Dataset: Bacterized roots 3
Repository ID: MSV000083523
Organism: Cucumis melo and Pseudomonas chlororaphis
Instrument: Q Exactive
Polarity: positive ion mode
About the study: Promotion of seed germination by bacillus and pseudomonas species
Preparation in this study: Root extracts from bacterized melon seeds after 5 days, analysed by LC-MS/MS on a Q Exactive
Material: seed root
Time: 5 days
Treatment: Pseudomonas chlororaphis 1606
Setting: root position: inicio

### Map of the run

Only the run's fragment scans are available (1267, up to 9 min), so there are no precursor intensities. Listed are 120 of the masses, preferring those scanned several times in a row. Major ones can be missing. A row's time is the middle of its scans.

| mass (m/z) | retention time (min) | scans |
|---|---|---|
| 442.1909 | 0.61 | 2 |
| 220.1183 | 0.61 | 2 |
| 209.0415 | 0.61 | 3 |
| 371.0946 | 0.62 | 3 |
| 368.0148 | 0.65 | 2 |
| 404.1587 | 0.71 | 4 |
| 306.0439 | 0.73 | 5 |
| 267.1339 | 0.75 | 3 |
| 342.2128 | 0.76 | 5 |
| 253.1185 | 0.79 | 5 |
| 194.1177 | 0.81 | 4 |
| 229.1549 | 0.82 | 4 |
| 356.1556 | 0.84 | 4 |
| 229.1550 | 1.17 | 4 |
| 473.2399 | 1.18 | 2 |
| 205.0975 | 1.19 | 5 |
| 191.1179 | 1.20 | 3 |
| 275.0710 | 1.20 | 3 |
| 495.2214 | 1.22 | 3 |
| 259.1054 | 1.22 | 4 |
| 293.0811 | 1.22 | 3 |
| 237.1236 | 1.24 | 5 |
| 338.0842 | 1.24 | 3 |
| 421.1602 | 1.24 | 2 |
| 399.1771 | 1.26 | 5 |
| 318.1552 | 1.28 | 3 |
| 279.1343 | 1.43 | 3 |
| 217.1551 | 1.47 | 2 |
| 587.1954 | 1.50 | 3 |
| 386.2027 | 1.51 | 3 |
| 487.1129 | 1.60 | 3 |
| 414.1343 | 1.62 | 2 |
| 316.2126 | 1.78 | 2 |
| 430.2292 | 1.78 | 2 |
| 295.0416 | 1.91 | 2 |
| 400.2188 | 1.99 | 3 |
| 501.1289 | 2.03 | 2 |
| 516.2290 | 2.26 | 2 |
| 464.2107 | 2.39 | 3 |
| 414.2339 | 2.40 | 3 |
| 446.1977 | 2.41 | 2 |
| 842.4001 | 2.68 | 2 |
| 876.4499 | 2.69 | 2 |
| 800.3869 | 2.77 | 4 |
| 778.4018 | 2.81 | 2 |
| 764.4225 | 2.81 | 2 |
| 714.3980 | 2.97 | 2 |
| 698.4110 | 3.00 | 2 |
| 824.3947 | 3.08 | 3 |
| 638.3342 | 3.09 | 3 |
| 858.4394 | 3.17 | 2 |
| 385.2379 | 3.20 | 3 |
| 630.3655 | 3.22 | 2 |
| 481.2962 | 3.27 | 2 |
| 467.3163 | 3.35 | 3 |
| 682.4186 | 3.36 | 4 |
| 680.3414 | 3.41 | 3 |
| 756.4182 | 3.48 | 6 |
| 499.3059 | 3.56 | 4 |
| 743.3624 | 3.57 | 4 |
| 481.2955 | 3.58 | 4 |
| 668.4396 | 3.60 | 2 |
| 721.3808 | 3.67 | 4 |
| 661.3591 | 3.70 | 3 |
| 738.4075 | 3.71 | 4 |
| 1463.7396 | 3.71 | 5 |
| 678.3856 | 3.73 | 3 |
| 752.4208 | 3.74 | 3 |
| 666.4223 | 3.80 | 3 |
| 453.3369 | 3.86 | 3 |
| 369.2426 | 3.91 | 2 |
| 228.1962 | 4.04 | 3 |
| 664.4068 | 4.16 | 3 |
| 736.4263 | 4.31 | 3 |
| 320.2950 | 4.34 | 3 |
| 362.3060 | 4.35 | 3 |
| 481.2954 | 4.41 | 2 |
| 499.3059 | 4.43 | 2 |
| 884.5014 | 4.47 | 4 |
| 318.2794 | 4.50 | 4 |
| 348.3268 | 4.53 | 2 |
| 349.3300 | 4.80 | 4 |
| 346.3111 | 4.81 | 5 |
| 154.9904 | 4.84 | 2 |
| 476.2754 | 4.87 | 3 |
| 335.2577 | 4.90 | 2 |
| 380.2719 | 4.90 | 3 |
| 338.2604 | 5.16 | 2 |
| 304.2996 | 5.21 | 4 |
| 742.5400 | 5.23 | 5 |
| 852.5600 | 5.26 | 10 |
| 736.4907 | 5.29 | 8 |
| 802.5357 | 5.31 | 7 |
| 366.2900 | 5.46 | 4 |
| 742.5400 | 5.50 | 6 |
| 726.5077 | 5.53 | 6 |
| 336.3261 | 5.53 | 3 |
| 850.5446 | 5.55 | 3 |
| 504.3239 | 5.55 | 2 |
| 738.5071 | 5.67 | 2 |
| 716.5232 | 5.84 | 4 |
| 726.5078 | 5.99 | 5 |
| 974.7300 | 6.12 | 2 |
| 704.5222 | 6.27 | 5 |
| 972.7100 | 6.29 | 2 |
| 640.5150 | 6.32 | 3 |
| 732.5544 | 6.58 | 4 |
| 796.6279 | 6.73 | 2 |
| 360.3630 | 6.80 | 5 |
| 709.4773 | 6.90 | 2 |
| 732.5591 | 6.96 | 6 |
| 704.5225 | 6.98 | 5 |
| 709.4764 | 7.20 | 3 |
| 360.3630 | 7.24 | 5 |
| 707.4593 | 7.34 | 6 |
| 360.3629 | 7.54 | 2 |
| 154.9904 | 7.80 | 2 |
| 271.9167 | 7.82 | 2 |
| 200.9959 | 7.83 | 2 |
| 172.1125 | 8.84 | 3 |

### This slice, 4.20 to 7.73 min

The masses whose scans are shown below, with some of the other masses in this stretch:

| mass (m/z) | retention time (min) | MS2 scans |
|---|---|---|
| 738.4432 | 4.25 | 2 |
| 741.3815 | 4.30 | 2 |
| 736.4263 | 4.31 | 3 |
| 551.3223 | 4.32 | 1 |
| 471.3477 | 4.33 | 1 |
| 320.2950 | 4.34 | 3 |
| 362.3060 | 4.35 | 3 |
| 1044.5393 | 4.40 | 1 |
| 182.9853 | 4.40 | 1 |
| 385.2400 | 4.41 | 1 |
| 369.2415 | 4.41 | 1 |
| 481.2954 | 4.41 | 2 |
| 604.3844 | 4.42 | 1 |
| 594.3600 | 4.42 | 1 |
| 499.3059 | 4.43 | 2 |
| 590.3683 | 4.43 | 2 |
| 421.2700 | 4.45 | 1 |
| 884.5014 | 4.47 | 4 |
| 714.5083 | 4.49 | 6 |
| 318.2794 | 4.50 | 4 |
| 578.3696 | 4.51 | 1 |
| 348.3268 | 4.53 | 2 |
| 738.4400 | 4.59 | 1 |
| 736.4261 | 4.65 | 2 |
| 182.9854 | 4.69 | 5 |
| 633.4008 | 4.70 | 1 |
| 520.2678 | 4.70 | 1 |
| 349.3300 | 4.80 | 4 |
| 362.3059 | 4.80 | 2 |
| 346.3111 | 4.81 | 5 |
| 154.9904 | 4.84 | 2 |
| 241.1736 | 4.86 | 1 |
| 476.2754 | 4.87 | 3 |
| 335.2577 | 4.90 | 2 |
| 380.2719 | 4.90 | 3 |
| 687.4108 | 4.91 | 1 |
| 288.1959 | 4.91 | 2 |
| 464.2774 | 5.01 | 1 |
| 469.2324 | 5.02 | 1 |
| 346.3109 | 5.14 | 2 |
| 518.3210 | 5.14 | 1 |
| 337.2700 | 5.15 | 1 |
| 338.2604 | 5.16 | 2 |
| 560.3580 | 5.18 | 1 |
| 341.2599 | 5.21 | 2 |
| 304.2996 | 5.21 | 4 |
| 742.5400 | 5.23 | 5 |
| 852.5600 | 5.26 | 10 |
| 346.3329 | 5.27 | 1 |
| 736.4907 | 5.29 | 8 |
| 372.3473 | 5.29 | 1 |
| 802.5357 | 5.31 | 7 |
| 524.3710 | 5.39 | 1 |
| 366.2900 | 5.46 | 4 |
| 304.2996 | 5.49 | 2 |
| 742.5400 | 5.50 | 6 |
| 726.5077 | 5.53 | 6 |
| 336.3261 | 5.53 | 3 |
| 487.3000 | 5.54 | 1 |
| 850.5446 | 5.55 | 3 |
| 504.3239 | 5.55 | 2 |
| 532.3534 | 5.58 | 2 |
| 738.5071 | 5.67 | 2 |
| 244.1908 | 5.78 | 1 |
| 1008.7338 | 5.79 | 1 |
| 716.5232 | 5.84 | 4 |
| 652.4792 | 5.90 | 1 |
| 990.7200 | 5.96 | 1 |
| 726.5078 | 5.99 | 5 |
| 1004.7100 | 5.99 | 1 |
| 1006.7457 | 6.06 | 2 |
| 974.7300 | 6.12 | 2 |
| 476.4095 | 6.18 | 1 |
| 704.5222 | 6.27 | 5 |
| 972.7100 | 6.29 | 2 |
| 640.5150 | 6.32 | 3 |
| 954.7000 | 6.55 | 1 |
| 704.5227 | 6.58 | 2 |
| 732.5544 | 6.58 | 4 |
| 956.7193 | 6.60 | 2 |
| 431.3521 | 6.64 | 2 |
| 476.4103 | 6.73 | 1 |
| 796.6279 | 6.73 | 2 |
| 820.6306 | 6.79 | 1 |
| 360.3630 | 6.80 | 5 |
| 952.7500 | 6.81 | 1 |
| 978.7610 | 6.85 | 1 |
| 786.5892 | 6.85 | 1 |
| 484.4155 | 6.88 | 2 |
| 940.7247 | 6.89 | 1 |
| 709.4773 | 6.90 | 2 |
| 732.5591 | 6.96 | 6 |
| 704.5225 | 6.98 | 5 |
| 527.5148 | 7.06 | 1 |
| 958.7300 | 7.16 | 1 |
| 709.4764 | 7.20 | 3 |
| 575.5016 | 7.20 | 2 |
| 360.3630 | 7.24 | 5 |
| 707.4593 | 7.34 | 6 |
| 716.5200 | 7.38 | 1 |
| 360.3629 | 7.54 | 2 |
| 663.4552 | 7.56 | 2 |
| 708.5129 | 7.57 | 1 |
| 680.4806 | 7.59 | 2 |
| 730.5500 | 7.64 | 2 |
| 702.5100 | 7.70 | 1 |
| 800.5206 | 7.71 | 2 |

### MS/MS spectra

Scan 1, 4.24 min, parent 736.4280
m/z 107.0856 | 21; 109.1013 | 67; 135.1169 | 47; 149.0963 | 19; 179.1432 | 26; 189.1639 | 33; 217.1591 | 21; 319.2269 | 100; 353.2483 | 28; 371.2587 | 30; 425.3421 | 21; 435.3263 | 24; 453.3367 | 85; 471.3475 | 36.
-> Ion C39H62NO12+, likely [M+NH4]+ of C39H58O12; structure open.
Assigned peaks: 107.0856 C8H11+; 109.1013 C8H13+; 135.1169 C10H15+; 149.0963 C10H13O+; 179.1432 C12H19O+; 189.1639 C14H21+; 217.1591 C15H21O+; 319.2269 C20H31O3+; 353.2483 C24H33O2+; 371.2587 C24H35O3+; 425.3421 C29H45O2+; 435.3263 C30H43O2+; 453.3367 C30H45O3+; 471.3475 C30H47O4+

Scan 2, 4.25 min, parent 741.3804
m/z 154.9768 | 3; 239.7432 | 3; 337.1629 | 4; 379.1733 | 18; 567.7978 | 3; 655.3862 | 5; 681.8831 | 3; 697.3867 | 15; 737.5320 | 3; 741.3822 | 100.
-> Elutes with scan 1, and together they fit one molecule, C39H58O12, as [M+NH4]+ there and [M+Na]+ here. That would make the ion C39H58NaO12+.

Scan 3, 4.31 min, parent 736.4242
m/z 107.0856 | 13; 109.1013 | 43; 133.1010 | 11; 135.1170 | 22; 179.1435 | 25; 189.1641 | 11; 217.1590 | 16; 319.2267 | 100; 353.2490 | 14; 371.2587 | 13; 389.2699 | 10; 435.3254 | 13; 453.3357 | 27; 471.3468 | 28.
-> Ion C39H62NO12+, likely [M+NH4]+ of C39H58O12; structure open.
Assigned peaks: 107.0856 C8H11+; 109.1013 C8H13+; 133.1010 C10H13+; 135.1170 C10H15+; 179.1435 C12H19O+; 189.1641 C14H21+; 217.1590 C15H21O+; 319.2267 C20H31O3+; 353.2490 C24H33O2+; 371.2587 C24H35O3+; 389.2699 C24H37O4+; 435.3254 C30H43O2+; 453.3357 C30H45O3+; 471.3468 C30H47O4+

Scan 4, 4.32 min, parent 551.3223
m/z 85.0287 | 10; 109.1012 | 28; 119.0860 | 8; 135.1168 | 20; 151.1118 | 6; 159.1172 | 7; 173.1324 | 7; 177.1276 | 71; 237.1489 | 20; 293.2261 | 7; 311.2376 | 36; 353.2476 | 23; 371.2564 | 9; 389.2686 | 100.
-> Mass differences fit C6H10O5 to 389.2686. Ranked ion formulas (unconfirmed): C30H47O9+, score 0.83. Under C30H47O9+: assigned product ions: 389.2686 C24H37O4+, 353.2476 C24H33O2+, 311.2376 C22H31O+, 293.2261 C22H29+, 237.1489 C14H21O3+, 177.1276 C12H17O+, 173.1324 C13H17+, 159.1172 C12H15+, 151.1118 C10H15O+, 135.1168 C10H15+, 119.0860 C9H11+, 109.1012 C8H13+, 85.0287 C4H5O2+. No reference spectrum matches.

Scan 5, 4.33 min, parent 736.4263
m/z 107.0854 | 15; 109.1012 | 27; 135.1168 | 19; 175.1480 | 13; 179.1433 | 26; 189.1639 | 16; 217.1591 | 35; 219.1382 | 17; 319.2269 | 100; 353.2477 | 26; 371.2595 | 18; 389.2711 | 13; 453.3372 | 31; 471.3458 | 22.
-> Ion C39H62NO12+, likely [M+NH4]+ of C39H58O12; structure open.
Assigned peaks: 107.0854 C8H11+; 109.1012 C8H13+; 135.1168 C10H15+; 175.1480 C13H19+; 179.1433 C12H19O+; 189.1639 C14H21+; 217.1591 C15H21O+; 219.1382 C14H19O2+; 319.2269 C20H31O3+; 353.2477 C24H33O2+; 371.2595 C24H35O3+; 389.2711 C27H35NO+•; 453.3372 C30H45O3+; 471.3458 C30H47O4+

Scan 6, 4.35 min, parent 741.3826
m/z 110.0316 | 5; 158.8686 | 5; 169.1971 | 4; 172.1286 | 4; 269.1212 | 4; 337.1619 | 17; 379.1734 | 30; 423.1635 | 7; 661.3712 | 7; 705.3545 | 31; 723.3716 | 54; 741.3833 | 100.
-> Comes out with scan 1, and the two masses fit one molecule, C39H58O12, as [M+NH4]+ there and [M+Na]+ here. That would make the ion C39H58NaO12+.
Assigned peaks: 337.1619 C16H26NaO6+; 379.1734 C18H28NaO7+; 661.3712 C38H54NaO8+; 723.3716 C39H56NaO11+; 741.3833 C39H58NaO12+ (precursor)

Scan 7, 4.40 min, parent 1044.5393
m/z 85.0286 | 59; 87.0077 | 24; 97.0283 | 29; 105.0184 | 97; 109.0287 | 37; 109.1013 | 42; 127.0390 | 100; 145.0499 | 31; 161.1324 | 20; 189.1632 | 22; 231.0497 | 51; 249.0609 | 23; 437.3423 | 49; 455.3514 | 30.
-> Ion C51H82NO21+, likely [M+NH4]+ of C51H78O21; structure open.
Assigned peaks: 85.0286 C4H5O2+; 87.0077 C3H3O3+; 97.0283 C5H5O2+; 105.0184 C3H5O4+; 109.0287 C6H5O2+; 109.1013 C8H13+; 127.0390 C6H7O3+; 145.0499 C6H9O4+; 161.1324 C12H17+; 189.1632 C14H21+; 231.0497 C9H11O7+; 249.0609 C9H13O8+; 437.3423 C30H45O2+; 455.3514 C30H47O3+

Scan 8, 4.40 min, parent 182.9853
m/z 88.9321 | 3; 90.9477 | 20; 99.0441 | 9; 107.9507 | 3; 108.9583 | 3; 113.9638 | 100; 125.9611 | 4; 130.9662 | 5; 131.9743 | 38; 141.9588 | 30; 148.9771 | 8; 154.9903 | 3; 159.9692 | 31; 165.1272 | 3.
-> Likely inorganic or metal-containing ion.

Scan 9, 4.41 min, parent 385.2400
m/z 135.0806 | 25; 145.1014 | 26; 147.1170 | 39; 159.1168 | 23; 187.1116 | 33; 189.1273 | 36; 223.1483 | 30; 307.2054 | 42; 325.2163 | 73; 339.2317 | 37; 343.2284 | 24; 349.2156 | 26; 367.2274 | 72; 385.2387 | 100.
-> Tentative composition C24H33O4+.
Assigned peaks: 135.0806 C9H11O+; 145.1014 C11H13+; 147.1170 C11H15+; 159.1168 C12H15+; 187.1116 C13H15O+; 189.1273 C13H17O+; 223.1483 C17H19+; 307.2054 C22H27O+; 325.2163 C22H29O2+; 339.2317 C23H31O2+; 343.2284 C22H31O3+; 349.2156 C24H29O2+; 367.2274 C24H31O3+; 385.2387 C24H33O4+ (precursor)

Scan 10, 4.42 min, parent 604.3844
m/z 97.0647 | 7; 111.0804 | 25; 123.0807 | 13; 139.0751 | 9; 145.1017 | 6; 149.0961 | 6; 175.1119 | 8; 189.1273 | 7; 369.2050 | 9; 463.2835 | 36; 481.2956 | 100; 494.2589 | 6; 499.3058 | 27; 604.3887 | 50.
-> By mass alone: 149.0961 C10H13O+, 145.1017 C11H13+, 123.0807 C8H11O+, 111.0804 C7H11O+, 97.0647 C6H9O+. No formula scored well. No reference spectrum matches.

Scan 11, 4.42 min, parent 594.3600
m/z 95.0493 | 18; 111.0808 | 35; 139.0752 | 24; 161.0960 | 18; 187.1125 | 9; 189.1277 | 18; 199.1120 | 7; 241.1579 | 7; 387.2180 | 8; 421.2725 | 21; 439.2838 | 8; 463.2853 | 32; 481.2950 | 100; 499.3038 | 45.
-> By mass alone: 111.0808 C7H11O+, 95.0493 C6H7O+. No formula scored well. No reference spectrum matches.

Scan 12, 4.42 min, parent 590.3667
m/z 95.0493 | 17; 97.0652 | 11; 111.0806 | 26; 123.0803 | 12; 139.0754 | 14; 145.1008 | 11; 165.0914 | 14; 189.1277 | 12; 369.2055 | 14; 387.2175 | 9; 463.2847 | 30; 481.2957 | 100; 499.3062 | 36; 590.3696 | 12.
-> Tentatively CCC(=O)OC(C)(C)C=CC(=O)C(C)(O)C1C(O)CC2(C)C3CC=C4C(CC(O)C(=O)C4(C)C)C3(C)C(=O)CC12C (C33H48O8, [M+NH4]+). Class: Steroids and steroid derivatives.
Possible structures for C33H48O8 [M+NH4]+ (probability): CCC(=O)OC(C)(C)C=CC(=O)C(C)(O)C1C(O)CC2(C)C3CC=C4C(CC(O)C(=O)C4(C)C)C3(C)C(=O)CC12C 62%; none of these 38%
Assigned peaks: 95.0493 C6H7O+; 97.0652 C6H9O+; 111.0806 C7H11O+; 123.0803 C8H11O+; 139.0754 C8H11O2+; 145.1008 C11H13+; 165.0914 C10H13O2+; 189.1277 C13H17O+; 369.2055 C23H29O4+; 387.2175 C23H31O5+; 463.2847 C30H39O4+; 481.2957 C30H41O5+; 499.3062 C30H43O6+; 590.3696 C33H52NO8+ (precursor)

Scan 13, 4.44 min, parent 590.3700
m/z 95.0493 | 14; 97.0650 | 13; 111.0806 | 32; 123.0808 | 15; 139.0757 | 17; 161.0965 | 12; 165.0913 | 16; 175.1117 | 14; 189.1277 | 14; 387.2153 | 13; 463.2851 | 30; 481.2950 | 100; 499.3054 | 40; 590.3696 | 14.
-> Tentatively CCC(=O)OC(C)(C)C=CC(=O)C(C)(O)C1C(O)CC2(C)C3CC=C4C(CC(O)C(=O)C4(C)C)C3(C)C(=O)CC12C (C33H48O8, [M+NH4]+). Class: Steroids and steroid derivatives.
Possible structures for C33H48O8 [M+NH4]+ (probability): CCC(=O)OC(C)(C)C=CC(=O)C(C)(O)C1C(O)CC2(C)C3CC=C4C(CC(O)C(=O)C4(C)C)C3(C)C(=O)CC12C 62%; none of these 38%
Assigned peaks: 95.0493 C6H7O+; 97.0650 C6H9O+; 111.0806 C7H11O+; 123.0808 C8H11O+; 139.0757 C8H11O2+; 161.0965 C11H13O+; 165.0913 C10H13O2+; 175.1117 C12H15O+; 189.1277 C13H17O+; 387.2153 C23H31O5+; 463.2851 C30H39O4+; 481.2950 C30H41O5+; 499.3054 C30H43O6+; 590.3696 C33H52NO8+ (precursor)

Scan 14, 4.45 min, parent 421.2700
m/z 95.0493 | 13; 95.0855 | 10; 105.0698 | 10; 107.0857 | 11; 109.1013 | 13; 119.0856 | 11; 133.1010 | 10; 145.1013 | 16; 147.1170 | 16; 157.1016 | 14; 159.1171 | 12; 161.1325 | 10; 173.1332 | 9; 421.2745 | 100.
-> By mass alone: 173.1332 C13H17+, 161.1325 C12H17+, 159.1171 C12H15+, 157.1016 C12H13+, 147.1170 C11H15+, 145.1013 C11H13+, 133.1010 C10H13+, 119.0856 C9H11+, 109.1013 C8H13+, 107.0857 C8H11+, 105.0698 C8H9+, 95.0855 C7H11+, 95.0493 C6H7O+. No formula scored well. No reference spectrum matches.

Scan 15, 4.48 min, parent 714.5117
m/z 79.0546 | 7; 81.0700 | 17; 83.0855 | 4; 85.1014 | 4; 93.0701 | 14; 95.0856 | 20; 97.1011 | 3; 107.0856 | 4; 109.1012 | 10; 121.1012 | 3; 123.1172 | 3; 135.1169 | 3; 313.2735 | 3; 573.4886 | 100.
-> By mass alone: 109.1012 C8H13+, 95.0856 C7H11+, 93.0701 C7H9+, 81.0700 C6H9+, 79.0546 C6H7+. Ranked ion formulas (unconfirmed): C46H68NO5+, score 0.13. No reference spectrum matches.

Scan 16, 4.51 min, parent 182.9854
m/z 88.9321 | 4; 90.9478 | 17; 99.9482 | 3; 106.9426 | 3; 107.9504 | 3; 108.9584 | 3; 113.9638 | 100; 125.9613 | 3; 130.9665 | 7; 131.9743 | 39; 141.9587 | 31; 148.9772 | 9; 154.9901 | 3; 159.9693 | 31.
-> Likely inorganic or metal-containing ion.

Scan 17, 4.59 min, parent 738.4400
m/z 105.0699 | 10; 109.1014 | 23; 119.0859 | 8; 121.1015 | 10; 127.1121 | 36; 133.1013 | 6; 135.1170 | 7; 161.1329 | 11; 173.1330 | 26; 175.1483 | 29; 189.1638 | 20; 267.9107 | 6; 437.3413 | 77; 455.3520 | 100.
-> By mass alone: 173.1330 C13H17+, 161.1329 C12H17+, 135.1170 C10H15+, 133.1013 C10H13+, 127.1121 C8H15O+, 121.1015 C9H13+, 119.0859 C9H11+, 109.1014 C8H13+, 105.0699 C8H9+. No formula scored well. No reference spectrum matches.

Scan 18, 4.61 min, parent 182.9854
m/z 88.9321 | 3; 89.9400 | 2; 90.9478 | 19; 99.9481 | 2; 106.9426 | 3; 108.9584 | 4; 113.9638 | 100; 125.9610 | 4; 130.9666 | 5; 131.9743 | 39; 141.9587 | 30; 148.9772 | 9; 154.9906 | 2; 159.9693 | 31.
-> Likely inorganic or metal-containing ion.

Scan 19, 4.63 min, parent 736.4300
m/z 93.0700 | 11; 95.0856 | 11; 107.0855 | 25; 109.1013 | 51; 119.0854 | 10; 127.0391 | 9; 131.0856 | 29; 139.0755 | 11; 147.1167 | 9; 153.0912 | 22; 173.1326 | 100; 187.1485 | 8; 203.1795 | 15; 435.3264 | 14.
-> By mass alone: 173.1326 C13H17+, 147.1167 C11H15+, 131.0856 C10H11+, 127.0391 C6H7O3+, 119.0854 C9H11+, 109.1013 C8H13+, 107.0855 C8H11+, 95.0856 C7H11+, 93.0700 C7H9+. Ranked ion formulas (unconfirmed): C39H62NO12+, score 0.11. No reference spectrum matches.

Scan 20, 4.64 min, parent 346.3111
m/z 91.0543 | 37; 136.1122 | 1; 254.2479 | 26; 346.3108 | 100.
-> Ion C23H40NO+, likely [M]+ of C23H40NO; structure open. Class: Benzene and substituted derivatives.
Possible structures for C23H40NO [M]+ (probability): CC(=O)CCCCCCCCCCCC[N+](C)(C)Cc1ccccc1 6%; CCCCCCCCCCCC(=O)CC[N+](C)(C)Cc1ccccc1 (in silico) 4%; CCCCCCCCC(=O)CCCCC[N+](C)(C)Cc1ccccc1 (in silico) 3%; none of these 87%
Assigned peaks: 91.0543 C7H7+; 254.2479 C16H32NO+; 346.3108 C23H40NO+ (precursor)

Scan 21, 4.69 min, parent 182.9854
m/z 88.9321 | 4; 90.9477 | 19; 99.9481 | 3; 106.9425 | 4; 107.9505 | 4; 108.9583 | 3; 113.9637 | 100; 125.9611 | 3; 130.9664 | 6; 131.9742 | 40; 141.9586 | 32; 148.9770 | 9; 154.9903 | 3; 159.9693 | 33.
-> Likely inorganic or metal-containing ion.

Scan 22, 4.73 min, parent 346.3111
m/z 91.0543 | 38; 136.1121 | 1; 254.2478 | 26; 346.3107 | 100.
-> Ion C23H40NO+, likely [M]+ of C23H40NO; structure open.
Possible structures for C23H40NO [M]+ (probability): CC(=O)CCCCCCCCCCCC[N+](C)(C)Cc1ccccc1 6%; CCCCCCCCCCCC(=O)CC[N+](C)(C)Cc1ccccc1 (in silico) 4%; CCCCCCCCC(=O)CCCCC[N+](C)(C)Cc1ccccc1 (in silico) 3%; none of these 87%
Assigned peaks: 91.0543 C7H7+; 254.2478 C16H32NO+; 346.3107 C23H40NO+ (precursor)

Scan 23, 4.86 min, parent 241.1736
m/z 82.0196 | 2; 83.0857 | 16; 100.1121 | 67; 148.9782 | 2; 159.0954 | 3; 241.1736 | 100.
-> [M+H]+ of C13H24N2S, probably N,N'-Dicyclohexylthiourea, S=C(NC1CCCCC1)NC1CCCCC1. Class: Thioureas.
Possible structures for C13H24N2S [M+H]+ (probability): N,N'-Dicyclohexylthiourea, S=C(NC1CCCCC1)NC1CCCCC1 89%; none of these 11%
Assigned peaks: 83.0857 C6H11+; 100.1121 C6H14N+; 159.0954 C7H15N2S+; 241.1736 C13H25N2S+ (precursor)

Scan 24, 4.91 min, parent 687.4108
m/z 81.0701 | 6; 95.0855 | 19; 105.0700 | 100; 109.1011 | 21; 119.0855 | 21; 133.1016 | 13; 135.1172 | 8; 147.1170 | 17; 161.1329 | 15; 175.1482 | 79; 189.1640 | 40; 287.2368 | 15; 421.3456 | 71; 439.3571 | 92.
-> Tentative composition C39H59O10+.
Assigned peaks: 81.0701 C6H9+; 95.0855 C7H11+; 105.0700 C8H9+; 109.1011 C8H13+; 119.0855 C9H11+; 133.1016 C10H13+; 135.1172 C10H15+; 147.1170 C11H15+; 161.1329 C12H17+; 175.1482 C13H19+; 189.1640 C14H21+; 287.2368 C20H31O+; 421.3456 C30H45O+; 439.3571 C30H47O2+

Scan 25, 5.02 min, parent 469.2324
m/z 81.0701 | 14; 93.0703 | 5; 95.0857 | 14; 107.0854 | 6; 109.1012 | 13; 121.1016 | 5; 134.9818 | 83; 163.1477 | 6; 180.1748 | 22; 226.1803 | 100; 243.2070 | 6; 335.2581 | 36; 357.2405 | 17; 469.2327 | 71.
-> Ion C22H39NaO7P+, likely [M+Na]+ of C22H39O7P; structure open. This scan alone may not settle the call.
Assigned peaks: 81.0701 C6H9+; 93.0703 C7H9+; 95.0857 C7H11+; 107.0854 C8H11+; 109.1012 C8H13+; 121.1016 C9H13+; 134.9818 CH5NaO4P+; 163.1477 C12H19+; 335.2581 C21H35O3+; 469.2327 C22H39NaO7P+ (precursor)

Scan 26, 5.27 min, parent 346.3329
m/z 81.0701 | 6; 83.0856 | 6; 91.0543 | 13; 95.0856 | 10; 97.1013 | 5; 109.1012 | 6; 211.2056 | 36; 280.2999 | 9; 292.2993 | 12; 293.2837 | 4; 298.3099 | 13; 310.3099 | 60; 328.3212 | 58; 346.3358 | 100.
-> Mass differences fit H2O to 328.3212. Ranked ion formulas (unconfirmed): C20H44NO3+, score 0.85. If right, neutral C20H43NO3, [M+H]+. Under C20H44NO3+: assigned product ions: 328.3212 C20H42NO2+, 310.3099 C20H40NO+, 298.3099 C19H40NO+, 293.2837 C20H37O+, 292.2993 C20H38N+, 280.2999 C19H38N+, 109.1012 C8H13+, 97.1013 C7H13+, 95.0856 C7H11+, 91.0543 C7H7+, 83.0856 C6H11+, 81.0701 C6H9+. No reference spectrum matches.

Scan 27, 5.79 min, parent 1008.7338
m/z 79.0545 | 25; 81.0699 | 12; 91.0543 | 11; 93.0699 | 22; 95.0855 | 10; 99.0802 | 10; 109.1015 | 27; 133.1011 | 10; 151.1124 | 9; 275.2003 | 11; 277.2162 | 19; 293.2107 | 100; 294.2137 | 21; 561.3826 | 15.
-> By mass alone: 151.1124 C10H15O+, 133.1011 C10H13+, 109.1015 C8H13+, 99.0802 C6H11O+, 95.0855 C7H11+, 93.0699 C7H9+, 91.0543 C7H7+, 81.0699 C6H9+, 79.0545 C6H7+. No formula scored well. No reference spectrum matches.

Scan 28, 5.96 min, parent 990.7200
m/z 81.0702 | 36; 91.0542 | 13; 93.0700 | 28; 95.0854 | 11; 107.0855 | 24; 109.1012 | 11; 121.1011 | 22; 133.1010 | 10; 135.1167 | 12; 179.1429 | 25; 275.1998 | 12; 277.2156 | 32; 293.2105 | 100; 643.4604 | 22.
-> By mass alone: 135.1167 C10H15+, 133.1010 C10H13+, 121.1011 C9H13+, 109.1012 C8H13+, 107.0855 C8H11+, 95.0854 C7H11+, 93.0700 C7H9+, 91.0542 C7H7+, 81.0702 C6H9+. No formula scored well. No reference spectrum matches.

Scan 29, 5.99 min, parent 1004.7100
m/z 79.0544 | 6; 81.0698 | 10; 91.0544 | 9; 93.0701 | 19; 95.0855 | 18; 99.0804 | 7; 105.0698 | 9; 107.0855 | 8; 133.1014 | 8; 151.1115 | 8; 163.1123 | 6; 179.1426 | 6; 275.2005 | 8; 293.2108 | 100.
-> By mass alone: 163.1123 C11H15O+, 133.1014 C10H13+, 107.0855 C8H11+, 105.0698 C8H9+, 99.0804 C6H11O+, 95.0855 C7H11+, 93.0701 C7H9+, 91.0544 C7H7+, 81.0698 C6H9+, 79.0544 C6H7+. No formula scored well. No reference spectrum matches.

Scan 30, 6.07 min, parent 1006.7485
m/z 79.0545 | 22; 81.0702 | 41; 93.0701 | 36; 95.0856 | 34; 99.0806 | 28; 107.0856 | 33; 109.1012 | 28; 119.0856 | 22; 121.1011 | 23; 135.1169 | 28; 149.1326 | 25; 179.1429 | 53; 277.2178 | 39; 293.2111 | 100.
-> By mass alone: 149.1326 C11H17+, 135.1169 C10H15+, 121.1011 C9H13+, 119.0856 C9H11+, 109.1012 C8H13+, 107.0856 C8H11+, 99.0806 C6H11O+, 95.0856 C7H11+, 93.0701 C7H9+, 81.0702 C6H9+, 79.0545 C6H7+. No formula scored well. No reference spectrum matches.

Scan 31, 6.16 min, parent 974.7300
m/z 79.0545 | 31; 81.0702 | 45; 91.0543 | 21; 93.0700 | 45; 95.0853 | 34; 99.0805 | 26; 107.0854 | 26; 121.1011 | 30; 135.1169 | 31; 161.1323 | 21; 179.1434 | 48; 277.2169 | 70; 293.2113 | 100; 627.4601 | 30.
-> By mass alone: 161.1323 C12H17+, 135.1169 C10H15+, 121.1011 C9H13+, 107.0854 C8H11+, 99.0805 C6H11O+, 95.0853 C7H11+, 93.0700 C7H9+, 91.0543 C7H7+, 81.0702 C6H9+, 79.0545 C6H7+. No formula scored well. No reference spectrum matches.

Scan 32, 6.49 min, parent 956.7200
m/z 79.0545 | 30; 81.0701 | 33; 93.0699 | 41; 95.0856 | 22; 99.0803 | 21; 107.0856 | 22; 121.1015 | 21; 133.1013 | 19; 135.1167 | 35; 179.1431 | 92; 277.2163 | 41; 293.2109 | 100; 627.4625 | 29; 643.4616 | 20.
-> By mass alone: 135.1167 C10H15+, 133.1013 C10H13+, 121.1015 C9H13+, 107.0856 C8H11+, 99.0803 C6H11O+, 95.0856 C7H11+, 93.0699 C7H9+, 81.0701 C6H9+, 79.0545 C6H7+. No formula scored well. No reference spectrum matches.

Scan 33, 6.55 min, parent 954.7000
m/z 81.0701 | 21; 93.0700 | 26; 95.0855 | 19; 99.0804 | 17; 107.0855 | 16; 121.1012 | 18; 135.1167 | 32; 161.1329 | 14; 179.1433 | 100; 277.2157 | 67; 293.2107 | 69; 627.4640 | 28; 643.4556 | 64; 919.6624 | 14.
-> Mass differences fit H2O + NH3 to 919.6624. By mass alone: 161.1329 C12H17+, 135.1167 C10H15+, 121.1012 C9H13+, 107.0855 C8H11+, 99.0804 C6H11O+, 95.0855 C7H11+, 93.0700 C7H9+, 81.0701 C6H9+. No formula scored well. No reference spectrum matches.

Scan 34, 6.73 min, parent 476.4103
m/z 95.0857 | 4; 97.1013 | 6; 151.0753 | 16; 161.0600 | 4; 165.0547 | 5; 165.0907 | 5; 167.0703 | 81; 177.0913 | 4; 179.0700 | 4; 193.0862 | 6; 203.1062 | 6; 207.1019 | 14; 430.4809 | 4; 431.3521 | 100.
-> Mass differences fit C2H7N to 431.3521. Ranked ion formulas (unconfirmed): C30H54NO3+, score 0.89. If right, neutral C30H53NO3, [M+H]+. Under C30H54NO3+: peaks explained: 431.3521 C28H47O3+, 207.1019 C12H15O3+, 203.1062 C13H15O2+, 193.0862 C11H13O3+, 179.0700 C10H11O3+, 167.0703 C9H11O3+, 165.0907 C10H13O2+, 165.0547 C9H9O3+, 151.0753 C9H11O2+, 97.1013 C7H13+. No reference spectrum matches.

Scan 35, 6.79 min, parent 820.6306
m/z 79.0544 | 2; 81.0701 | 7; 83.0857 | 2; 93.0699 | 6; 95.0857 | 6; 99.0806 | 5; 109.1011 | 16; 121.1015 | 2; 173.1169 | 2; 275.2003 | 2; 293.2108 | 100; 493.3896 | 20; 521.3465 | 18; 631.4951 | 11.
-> By mass alone: 109.1011 C8H13+, 99.0806 C6H11O+, 95.0857 C7H11+, 93.0699 C7H9+, 81.0701 C6H9+. No formula scored well. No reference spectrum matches.

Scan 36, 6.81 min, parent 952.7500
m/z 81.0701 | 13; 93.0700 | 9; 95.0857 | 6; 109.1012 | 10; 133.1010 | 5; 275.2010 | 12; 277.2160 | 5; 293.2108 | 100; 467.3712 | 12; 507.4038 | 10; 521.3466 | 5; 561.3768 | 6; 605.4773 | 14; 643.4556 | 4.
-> By mass alone: 109.1012 C8H13+, 95.0857 C7H11+, 93.0700 C7H9+, 81.0701 C6H9+. No formula scored well. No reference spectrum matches.

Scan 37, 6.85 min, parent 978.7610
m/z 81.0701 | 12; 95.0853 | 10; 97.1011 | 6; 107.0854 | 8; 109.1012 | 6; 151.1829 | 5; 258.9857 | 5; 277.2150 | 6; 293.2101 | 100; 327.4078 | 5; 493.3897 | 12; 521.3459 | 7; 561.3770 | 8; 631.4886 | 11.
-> By mass alone: 109.1012 C8H13+, 107.0854 C8H11+, 97.1011 C7H13+, 95.0853 C7H11+, 81.0701 C6H9+. No formula scored well. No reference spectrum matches.

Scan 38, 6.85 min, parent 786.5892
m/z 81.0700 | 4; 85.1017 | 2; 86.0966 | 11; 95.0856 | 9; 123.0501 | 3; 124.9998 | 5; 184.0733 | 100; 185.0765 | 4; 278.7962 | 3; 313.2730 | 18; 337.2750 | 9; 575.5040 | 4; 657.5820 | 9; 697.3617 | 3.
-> By mass alone: 95.0856 C7H11+, 86.0966 C5H12N+. No formula scored well. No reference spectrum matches.

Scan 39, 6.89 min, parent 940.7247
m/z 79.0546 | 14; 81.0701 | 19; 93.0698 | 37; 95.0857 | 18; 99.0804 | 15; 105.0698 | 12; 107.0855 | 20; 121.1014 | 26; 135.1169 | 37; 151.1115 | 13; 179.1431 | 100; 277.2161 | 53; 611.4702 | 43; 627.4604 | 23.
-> By mass alone: 135.1169 C10H15+, 121.1014 C9H13+, 107.0855 C8H11+, 105.0698 C8H9+, 99.0804 C6H11O+, 95.0857 C7H11+, 93.0698 C7H9+, 81.0701 C6H9+, 79.0546 C6H7+. No formula scored well. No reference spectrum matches.

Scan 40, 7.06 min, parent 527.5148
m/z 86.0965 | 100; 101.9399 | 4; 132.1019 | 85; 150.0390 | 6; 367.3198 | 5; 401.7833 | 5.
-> Ranked ion formulas (unconfirmed): C32H67N2O3+, score 0.58. If right, neutral C32H66N2O3, [M+H]+. Under C32H67N2O3+: fragment formulas: 132.1019 C6H14NO2+, 86.0965 C5H12N+. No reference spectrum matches.

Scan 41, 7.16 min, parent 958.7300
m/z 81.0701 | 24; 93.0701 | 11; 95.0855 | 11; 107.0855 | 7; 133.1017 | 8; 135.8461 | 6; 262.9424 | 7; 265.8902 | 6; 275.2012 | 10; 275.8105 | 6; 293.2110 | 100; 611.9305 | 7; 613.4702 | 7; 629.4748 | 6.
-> By mass alone: 133.1017 C10H13+, 107.0855 C8H11+, 95.0855 C7H11+, 93.0701 C7H9+, 81.0701 C6H9+. No formula scored well. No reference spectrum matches.

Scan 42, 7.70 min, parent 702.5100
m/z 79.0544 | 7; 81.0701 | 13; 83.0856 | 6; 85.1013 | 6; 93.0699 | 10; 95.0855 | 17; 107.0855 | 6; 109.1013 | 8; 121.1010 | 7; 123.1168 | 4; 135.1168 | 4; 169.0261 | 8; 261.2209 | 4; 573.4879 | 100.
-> [M+NH4]+ of C38H69O8P; a weak lead is CCC=CCC=CCC=CCCCCCCCC(=O)OC(COC(=O)CCCCCCCCCCCCCCC)COP(=O)(O)OC or something close to it. Class: Glycerophospholipids.
Assigned peaks: 79.0544 C6H7+; 81.0701 C6H9+; 83.0856 C6H11+; 85.1013 C6H13+; 93.0699 C7H9+; 95.0855 C7H11+; 107.0855 C8H11+; 109.1013 C8H13+; 121.1010 C9H13+; 135.1168 C10H15+; 169.0261 C4H10O5P+; 261.2209 C18H29O+; 573.4879 C37H65O4+

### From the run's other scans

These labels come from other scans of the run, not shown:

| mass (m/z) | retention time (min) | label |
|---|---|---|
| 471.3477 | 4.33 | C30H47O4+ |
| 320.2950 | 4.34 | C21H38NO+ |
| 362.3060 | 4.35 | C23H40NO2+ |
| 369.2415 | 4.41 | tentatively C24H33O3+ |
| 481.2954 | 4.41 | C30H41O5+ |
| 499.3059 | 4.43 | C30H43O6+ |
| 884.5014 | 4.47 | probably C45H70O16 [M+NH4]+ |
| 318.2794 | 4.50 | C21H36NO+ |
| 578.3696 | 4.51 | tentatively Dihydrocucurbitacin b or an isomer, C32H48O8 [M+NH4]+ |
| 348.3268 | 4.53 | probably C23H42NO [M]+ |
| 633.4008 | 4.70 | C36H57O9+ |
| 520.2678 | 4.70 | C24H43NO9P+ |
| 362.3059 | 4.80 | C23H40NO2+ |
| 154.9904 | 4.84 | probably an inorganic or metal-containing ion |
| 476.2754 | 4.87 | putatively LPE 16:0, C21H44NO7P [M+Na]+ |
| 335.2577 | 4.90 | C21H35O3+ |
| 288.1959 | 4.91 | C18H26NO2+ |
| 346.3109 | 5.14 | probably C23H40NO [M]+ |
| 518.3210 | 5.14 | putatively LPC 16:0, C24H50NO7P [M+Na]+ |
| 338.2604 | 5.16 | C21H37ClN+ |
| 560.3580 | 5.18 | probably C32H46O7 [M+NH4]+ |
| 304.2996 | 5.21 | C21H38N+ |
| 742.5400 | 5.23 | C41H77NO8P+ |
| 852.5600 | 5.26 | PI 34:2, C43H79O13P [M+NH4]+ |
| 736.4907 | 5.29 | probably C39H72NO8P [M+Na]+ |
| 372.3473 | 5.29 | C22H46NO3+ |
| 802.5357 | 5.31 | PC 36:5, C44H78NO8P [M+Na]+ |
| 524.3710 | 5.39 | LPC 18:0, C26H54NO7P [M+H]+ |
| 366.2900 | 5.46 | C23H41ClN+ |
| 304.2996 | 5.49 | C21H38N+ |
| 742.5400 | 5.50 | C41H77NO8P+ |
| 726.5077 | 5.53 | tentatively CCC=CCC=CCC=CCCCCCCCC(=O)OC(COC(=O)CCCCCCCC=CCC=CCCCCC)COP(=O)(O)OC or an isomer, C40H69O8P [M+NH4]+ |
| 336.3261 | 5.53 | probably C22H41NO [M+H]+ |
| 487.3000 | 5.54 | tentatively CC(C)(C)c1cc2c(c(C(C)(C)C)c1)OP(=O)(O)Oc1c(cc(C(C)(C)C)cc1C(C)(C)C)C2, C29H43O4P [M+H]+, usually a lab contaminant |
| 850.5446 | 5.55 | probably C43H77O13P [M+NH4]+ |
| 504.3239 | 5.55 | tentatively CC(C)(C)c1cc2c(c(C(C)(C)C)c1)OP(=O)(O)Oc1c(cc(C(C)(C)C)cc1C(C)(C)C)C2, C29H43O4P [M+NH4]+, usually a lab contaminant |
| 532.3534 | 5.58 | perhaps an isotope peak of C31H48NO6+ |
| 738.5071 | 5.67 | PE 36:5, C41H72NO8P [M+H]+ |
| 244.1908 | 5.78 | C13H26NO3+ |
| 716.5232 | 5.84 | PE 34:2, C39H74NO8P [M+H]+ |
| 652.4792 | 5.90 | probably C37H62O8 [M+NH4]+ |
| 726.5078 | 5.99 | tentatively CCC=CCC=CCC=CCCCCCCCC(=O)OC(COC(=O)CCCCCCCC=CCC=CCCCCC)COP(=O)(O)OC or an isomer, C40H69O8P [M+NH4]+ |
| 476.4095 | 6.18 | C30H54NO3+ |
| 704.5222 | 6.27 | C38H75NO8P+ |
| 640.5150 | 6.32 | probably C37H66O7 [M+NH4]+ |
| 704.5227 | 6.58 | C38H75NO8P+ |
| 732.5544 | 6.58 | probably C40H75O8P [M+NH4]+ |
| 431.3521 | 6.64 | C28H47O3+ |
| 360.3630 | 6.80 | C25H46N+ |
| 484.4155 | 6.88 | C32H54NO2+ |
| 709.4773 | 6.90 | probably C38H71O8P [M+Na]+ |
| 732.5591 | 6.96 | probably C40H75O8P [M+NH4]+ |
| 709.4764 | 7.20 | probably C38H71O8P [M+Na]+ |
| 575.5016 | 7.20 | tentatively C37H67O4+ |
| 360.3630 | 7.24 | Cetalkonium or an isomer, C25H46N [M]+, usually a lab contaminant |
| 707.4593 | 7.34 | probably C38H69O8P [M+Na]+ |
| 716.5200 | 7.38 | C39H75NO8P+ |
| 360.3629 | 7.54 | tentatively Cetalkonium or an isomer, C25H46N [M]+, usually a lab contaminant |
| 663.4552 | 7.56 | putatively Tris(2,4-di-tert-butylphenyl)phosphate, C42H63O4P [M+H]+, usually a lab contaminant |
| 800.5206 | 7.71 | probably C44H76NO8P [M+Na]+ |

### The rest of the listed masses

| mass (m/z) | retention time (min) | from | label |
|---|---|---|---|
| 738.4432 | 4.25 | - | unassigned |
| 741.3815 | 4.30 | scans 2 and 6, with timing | probably [M+Na]+ of the molecule that gives 736.4263 (C39H58O12) |
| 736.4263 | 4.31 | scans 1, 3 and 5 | probably C39H58O12 [M+NH4]+ |
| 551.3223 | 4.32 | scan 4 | unassigned |
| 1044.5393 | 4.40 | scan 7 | probably C51H78O21 [M+NH4]+ |
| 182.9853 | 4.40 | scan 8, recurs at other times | probably an inorganic or metal-containing ion (perhaps background, or a peak's tail) |
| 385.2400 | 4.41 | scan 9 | tentatively C24H33O4+ |
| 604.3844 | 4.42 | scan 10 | unassigned |
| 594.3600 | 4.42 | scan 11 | unassigned |
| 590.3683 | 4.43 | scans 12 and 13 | tentatively CCC(=O)OC(C)(C)C=CC(=O)C(C)(O)C1C(O)CC2(C)C3CC=C4C(CC(O)C(=O)C4(C)C)C3(C)C(=O)CC12C, C33H48O8 [M+NH4]+ |
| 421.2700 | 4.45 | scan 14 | unassigned |
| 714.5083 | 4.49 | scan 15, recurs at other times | unassigned (perhaps background, or a peak's tail) |
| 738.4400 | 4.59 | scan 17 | unassigned |
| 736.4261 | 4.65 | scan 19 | unassigned |
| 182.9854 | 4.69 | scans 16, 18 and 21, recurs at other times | probably an inorganic or metal-containing ion (perhaps background, or a peak's tail) |
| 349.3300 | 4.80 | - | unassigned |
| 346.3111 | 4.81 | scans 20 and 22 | probably C23H40NO [M]+ |
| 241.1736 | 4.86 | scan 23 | likely N,N'-Dicyclohexylthiourea, C13H24N2S [M+H]+, usually a lab contaminant |
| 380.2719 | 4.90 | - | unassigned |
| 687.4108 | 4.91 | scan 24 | tentatively C39H59O10+ |
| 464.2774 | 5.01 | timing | probably [M+NH4]+ of the molecule that gives 469.2324 (C22H39O7P) |
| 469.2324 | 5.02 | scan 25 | probably C22H39O7P [M+Na]+ |
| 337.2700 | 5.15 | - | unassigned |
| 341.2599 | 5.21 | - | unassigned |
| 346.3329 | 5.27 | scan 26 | unassigned |
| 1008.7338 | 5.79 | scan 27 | unassigned |
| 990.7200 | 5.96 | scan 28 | unassigned |
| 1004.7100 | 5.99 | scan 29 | unassigned |
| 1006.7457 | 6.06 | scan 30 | unassigned |
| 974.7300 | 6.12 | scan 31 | unassigned |
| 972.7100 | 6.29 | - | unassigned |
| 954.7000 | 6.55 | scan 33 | unassigned |
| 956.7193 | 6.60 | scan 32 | unassigned |
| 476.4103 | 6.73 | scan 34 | unassigned |
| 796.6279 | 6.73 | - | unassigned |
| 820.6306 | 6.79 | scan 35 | unassigned |
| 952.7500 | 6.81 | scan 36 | unassigned |
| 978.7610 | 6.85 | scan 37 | unassigned |
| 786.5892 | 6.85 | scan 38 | unassigned |
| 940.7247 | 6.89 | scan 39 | unassigned |
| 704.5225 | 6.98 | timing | probably [M+NH4]+ of the molecule that gives 709.4773 (C38H71O8P) |
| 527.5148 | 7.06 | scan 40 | unassigned |
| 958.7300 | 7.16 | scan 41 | unassigned |
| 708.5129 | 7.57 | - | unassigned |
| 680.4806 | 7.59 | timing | probably [M+NH4]+ of the molecule that gives 663.4552 (putatively Tris(2,4-di-tert-butylphenyl)phosphate), usually a lab contaminant |
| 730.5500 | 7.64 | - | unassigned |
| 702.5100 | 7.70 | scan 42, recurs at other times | tentatively CCC=CCC=CCC=CCCCCCCCC(=O)OC(COC(=O)CCCCCCCCCCCCCCC)COP(=O)(O)OC or an isomer, C38H69O8P [M+NH4]+ (perhaps background, or a peak's tail) |

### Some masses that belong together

- At 4.31 min, 2 masses probably come from one molecule, C39H58O12: 736.4263 [M+NH4]+ and 741.3815 [M+Na]+.
- At 5.02 min, 2 masses probably come from one molecule, C22H39O7P: 469.2324 [M+Na]+ and 464.2774 [M+NH4]+.
- At 6.90 min, 2 masses probably come from one molecule, C38H71O8P: 709.4773 [M+Na]+ and 704.5225 [M+NH4]+.
- At 7.56 min, 2 masses probably come from one molecule, putatively Tris(2,4-di-tert-butylphenyl)phosphate (C42H63O4P), usually a lab contaminant: 663.4552 [M+H]+ and 680.4806 [M+NH4]+.